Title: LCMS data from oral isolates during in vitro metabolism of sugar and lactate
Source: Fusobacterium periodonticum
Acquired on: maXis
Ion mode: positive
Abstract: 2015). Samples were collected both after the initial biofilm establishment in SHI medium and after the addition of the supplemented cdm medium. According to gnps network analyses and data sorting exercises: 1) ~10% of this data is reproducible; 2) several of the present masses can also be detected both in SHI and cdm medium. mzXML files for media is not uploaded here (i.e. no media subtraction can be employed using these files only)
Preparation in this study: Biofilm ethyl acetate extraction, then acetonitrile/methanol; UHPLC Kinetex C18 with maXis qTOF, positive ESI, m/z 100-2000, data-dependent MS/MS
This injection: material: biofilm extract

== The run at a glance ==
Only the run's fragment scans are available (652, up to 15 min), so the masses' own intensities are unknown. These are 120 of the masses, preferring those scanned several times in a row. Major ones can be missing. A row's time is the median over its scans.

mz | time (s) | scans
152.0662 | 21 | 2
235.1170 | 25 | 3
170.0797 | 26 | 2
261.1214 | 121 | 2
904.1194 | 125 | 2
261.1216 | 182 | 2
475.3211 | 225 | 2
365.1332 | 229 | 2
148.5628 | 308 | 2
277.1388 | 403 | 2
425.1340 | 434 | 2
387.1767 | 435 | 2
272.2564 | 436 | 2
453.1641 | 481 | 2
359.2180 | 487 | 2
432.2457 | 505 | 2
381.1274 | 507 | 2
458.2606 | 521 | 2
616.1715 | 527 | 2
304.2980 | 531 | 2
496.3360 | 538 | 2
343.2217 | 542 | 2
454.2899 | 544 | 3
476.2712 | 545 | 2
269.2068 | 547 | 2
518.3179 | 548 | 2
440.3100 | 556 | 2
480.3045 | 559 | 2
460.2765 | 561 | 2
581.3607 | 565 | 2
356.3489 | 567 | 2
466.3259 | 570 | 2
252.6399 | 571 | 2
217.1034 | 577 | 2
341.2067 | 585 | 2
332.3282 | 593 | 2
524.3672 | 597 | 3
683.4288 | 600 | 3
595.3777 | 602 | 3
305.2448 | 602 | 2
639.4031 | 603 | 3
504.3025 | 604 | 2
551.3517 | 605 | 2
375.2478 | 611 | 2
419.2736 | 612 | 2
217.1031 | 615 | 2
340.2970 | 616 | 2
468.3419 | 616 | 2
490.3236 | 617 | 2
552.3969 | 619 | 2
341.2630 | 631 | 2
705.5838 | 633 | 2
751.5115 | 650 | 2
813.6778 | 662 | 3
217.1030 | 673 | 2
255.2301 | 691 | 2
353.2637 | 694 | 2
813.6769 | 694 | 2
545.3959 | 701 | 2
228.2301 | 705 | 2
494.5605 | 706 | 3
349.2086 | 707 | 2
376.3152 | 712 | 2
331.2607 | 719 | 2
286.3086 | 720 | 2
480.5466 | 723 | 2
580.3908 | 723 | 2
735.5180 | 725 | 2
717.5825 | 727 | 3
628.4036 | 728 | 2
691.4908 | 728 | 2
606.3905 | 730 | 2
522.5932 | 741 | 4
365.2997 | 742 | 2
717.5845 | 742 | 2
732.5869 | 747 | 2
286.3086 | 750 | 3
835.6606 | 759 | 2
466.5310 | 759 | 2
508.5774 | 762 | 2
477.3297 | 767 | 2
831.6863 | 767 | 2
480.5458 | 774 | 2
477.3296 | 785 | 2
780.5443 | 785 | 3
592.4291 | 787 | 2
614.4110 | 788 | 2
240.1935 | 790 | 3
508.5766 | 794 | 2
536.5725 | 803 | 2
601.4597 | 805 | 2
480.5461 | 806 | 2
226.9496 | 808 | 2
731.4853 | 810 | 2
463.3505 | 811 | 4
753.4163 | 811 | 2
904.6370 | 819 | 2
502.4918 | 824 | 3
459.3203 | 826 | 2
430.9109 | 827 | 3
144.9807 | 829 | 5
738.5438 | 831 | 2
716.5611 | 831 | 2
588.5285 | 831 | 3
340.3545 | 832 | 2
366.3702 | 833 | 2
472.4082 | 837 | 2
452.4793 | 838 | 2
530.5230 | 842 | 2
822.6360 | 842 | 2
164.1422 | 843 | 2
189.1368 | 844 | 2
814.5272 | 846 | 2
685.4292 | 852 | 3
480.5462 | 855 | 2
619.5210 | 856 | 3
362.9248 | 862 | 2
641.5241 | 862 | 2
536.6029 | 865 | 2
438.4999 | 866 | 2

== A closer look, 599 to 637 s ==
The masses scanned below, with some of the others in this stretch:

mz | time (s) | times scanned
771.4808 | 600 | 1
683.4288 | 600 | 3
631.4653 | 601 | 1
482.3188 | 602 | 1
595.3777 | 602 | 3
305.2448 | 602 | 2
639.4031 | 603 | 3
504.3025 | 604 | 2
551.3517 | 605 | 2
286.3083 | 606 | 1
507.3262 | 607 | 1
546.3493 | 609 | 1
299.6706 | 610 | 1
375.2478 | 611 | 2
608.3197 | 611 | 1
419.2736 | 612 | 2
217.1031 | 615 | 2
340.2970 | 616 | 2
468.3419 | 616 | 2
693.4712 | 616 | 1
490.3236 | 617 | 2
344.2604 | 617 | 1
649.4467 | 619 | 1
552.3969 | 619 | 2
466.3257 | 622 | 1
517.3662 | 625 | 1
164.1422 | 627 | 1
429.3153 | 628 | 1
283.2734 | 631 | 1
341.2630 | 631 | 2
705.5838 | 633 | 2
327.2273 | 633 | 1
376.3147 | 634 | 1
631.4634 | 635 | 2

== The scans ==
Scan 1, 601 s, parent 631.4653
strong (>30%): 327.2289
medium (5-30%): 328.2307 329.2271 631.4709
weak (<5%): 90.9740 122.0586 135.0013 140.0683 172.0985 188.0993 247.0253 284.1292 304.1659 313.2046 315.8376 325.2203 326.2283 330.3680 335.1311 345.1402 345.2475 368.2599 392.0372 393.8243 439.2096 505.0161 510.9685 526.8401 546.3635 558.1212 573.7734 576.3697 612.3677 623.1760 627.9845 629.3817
Tentative composition C40H64NaO4+. A better scan would help confirm this. Confidence 0.67.

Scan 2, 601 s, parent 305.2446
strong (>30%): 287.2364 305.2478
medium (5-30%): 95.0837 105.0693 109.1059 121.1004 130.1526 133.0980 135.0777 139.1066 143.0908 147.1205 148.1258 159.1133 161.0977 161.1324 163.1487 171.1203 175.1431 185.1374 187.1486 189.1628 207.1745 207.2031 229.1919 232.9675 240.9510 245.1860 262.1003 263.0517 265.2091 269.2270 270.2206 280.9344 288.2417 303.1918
Tentative composition C18H34NaO2+. This ion alone may not settle the call. Confidence 0.74.
Annotated peaks:
m/z 105.0693 C8H9+
m/z 135.0777 C7H12NaO+
m/z 161.1324 C12H17+
m/z 163.1487 C12H19+
m/z 207.1745 C14H23O+
m/z 245.1860 C15H26NaO+ (C3H8O lost)
m/z 287.2364 C18H32NaO+ (H2O lost)
m/z 305.2478 C18H34NaO2+ (precursor)

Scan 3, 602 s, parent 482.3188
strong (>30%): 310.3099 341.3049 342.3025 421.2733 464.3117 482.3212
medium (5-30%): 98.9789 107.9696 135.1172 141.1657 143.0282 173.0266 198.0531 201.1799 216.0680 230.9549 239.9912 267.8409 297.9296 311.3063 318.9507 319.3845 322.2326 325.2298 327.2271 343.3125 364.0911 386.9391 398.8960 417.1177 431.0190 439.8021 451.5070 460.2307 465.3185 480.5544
Low-mass fragments fit 135.1172 C10H15+. Tentative formulas, best first: C25H44N3O6+, score 0.10. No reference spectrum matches.

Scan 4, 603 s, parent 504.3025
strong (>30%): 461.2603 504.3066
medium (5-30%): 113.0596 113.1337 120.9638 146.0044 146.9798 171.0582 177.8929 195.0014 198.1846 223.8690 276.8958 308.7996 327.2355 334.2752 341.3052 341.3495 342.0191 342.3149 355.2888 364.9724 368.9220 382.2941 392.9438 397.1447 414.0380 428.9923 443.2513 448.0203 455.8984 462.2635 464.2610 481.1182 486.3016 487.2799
A weak lead: LPE 18:0, C23H48NO7P, [M+Na]+. A better scan would help confirm this. Confidence 0.59.
Annotated peaks:
m/z 113.0596 C6H9O2+
m/z 113.1337 C8H17+
m/z 195.0014 C3H9NaO6P+
m/z 198.1846 C12H24NO+
m/z 334.2752 C21H36NO2+
m/z 341.3052 C21H41O3+
m/z 443.2513 C21H41NaO6P+ (C2H7NO lost)
m/z 461.2603 C21H43NaO7P+ (C2H5N lost)
m/z 487.2799 C23H45NaO7P+ (NH3 lost)
m/z 504.3066 C23H48NNaO7P+ (precursor)

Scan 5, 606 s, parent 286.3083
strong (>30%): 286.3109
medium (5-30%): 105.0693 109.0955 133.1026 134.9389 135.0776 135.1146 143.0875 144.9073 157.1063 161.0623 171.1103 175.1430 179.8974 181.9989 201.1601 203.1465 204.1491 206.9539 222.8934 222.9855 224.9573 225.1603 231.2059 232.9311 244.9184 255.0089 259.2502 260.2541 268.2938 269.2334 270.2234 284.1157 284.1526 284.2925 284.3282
Tentative composition C18H40NO+. A better scan would help confirm this.

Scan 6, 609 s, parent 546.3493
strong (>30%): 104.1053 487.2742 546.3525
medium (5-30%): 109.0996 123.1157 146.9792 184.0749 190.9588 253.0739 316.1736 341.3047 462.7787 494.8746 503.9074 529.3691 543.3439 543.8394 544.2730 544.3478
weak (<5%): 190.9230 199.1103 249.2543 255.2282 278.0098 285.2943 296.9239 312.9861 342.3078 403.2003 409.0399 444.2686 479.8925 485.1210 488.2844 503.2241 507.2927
The ion is C26H54NNaO7P+. A better scan would help confirm this.

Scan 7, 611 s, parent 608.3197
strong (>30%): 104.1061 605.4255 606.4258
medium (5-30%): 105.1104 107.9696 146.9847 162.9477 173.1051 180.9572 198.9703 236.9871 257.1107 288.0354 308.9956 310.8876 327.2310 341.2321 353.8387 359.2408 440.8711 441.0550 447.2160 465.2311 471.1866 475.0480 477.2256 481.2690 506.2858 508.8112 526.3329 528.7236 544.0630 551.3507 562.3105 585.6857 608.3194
Neutral losses: CH2O2 to 562.3105. Low-mass fragments fit 104.1061 C5H14NO+. Possible markers: 104.1061 (choline). Formula: undetermined. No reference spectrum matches.

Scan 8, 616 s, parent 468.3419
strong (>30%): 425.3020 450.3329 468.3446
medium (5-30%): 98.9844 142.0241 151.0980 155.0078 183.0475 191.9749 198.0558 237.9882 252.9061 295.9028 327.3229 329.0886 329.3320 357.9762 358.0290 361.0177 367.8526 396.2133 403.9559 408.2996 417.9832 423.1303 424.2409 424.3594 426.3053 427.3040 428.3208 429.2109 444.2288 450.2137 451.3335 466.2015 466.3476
Tentative composition C23H51NO6P+. A better scan would help confirm this. Confidence 0.56.
Annotated peaks:
m/z 98.9844 H4O4P+
m/z 142.0241 C2H9NO4P+
m/z 327.3229 C21H43O2+
m/z 425.3020 C21H46O6P+ (C2H5N lost)
m/z 450.3329 C23H49NO5P+ (H2O lost)
m/z 468.3446 C23H51NO6P+ (precursor)

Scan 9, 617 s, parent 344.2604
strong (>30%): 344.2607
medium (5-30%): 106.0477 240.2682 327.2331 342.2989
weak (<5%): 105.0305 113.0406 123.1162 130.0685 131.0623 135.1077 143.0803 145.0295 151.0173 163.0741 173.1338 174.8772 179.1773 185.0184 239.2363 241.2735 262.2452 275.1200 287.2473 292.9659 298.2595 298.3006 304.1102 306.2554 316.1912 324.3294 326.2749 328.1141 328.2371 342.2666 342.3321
Tentative composition C22H34NO2+.

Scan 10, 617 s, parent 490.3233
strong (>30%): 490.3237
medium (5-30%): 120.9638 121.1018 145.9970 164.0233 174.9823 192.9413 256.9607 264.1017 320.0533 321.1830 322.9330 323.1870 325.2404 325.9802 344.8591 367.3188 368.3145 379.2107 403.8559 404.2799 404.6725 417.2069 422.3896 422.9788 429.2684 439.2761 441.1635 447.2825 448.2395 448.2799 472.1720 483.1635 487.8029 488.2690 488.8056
Tentative composition C23H50NNaO6P+. A better scan would help confirm this.

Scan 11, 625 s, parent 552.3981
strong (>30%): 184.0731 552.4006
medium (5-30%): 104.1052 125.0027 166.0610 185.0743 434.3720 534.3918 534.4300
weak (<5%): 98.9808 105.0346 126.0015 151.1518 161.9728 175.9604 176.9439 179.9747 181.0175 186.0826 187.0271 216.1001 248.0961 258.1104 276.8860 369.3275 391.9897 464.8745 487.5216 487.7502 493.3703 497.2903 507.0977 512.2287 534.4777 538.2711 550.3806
A weak lead: LPC 20:0, C28H58NO7P, [M+H]+. Confidence 0.57.
Annotated peaks:
m/z 104.1052 C5H14NO+
m/z 105.0346 C7H5O+
m/z 166.0610 C5H13NO3P+
m/z 434.3720 C24H53NO3P+
m/z 534.3918 C28H57NO6P+ (H2O lost)
m/z 552.4006 C28H59NO7P+ (precursor)

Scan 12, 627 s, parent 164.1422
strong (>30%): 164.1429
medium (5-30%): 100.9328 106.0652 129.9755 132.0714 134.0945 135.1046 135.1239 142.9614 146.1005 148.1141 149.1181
Tentative composition C11H18N+. A better scan would help confirm this.

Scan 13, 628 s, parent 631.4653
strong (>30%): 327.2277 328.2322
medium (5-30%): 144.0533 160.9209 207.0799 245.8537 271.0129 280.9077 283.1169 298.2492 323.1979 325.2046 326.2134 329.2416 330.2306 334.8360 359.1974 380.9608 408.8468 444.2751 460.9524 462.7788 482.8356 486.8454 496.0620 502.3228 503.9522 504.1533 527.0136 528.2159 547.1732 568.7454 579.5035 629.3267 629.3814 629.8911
Tentative composition C40H64NaO4+. A better scan would help confirm this. Much of the strong signal is not assigned to this ion.

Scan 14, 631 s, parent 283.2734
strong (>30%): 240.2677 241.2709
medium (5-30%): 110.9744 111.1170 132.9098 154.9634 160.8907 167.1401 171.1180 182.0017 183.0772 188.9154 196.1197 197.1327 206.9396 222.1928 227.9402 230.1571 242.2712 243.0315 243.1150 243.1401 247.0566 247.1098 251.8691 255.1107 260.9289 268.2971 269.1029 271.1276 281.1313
Neutral losses: HNCO to 240.2677. Low-mass fragments fit 111.1170 C8H15+. Formula: undetermined. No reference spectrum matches.

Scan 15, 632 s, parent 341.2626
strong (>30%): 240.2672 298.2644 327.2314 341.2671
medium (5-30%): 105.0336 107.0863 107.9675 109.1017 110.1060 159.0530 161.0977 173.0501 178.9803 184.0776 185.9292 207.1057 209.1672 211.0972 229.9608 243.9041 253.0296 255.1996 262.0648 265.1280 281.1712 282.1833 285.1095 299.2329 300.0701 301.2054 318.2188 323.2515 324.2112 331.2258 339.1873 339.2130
Neutral losses: H2O to 323.2515. Low-mass fragments fit 109.1017 C8H13+, 107.0863 C8H11+. Formula: undetermined. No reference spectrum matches.

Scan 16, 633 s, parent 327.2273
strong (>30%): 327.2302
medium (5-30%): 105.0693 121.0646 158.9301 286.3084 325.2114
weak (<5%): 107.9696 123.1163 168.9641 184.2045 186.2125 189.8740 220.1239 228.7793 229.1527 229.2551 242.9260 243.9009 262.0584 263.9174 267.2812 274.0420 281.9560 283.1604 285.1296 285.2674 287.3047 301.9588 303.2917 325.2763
Tentative composition C20H32NaO2+. This ion alone may not settle the call.

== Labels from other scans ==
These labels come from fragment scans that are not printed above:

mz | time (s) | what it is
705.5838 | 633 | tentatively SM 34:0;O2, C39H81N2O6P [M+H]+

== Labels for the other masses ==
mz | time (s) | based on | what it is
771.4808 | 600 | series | probably an ethoxylated polymer, one of a series with steps of C2H4O
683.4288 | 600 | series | probably an ethoxylated polymer, one of a series with steps of C2H4O
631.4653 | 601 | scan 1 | tentatively C40H64NaO4+
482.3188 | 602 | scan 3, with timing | probably [M+H]+ of the molecule that gives 504.3025 (tentatively LPE 18:0)
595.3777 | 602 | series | probably an ethoxylated polymer, one of a series with steps of C2H4O
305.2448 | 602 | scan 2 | tentatively C18H34NaO2+
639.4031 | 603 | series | probably an ethoxylated polymer, one of a series with steps of C2H4O
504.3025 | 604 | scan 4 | tentatively LPE 18:0, C23H48NO7P [M+Na]+
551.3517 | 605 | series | probably an ethoxylated polymer, one of a series with steps of C2H4O
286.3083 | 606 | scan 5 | tentatively C18H40NO+
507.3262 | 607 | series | probably an ethoxylated polymer, one of a series with steps of C2H4O
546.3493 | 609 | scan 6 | probably C26H54NNaO7P+
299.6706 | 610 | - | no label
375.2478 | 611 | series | probably an ethoxylated polymer, one of a series with steps of C2H4O
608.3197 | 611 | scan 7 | no label
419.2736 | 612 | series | probably an ethoxylated polymer, one of a series with steps of C2H4O
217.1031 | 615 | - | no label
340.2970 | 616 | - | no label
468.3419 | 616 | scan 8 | tentatively C23H51NO6P+
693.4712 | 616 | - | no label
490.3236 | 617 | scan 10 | tentatively C23H50NNaO6P+
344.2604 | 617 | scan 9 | tentatively C22H34NO2+
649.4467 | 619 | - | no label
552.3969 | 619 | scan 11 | tentatively LPC 20:0, C28H58NO7P [M+H]+
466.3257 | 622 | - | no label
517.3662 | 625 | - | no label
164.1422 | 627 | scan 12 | tentatively C11H18N+
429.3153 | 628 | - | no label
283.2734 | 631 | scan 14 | no label
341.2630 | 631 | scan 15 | no label
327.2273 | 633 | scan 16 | tentatively C20H32NaO2+
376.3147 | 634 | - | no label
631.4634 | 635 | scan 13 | tentatively C40H64NaO4+ (the spectrum may be mixed)

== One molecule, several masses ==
- At 604 s, 2 masses probably come from one molecule, tentatively LPE 18:0 (C23H48NO7P): 504.3025 [M+Na]+ and 482.3188 [M+H]+.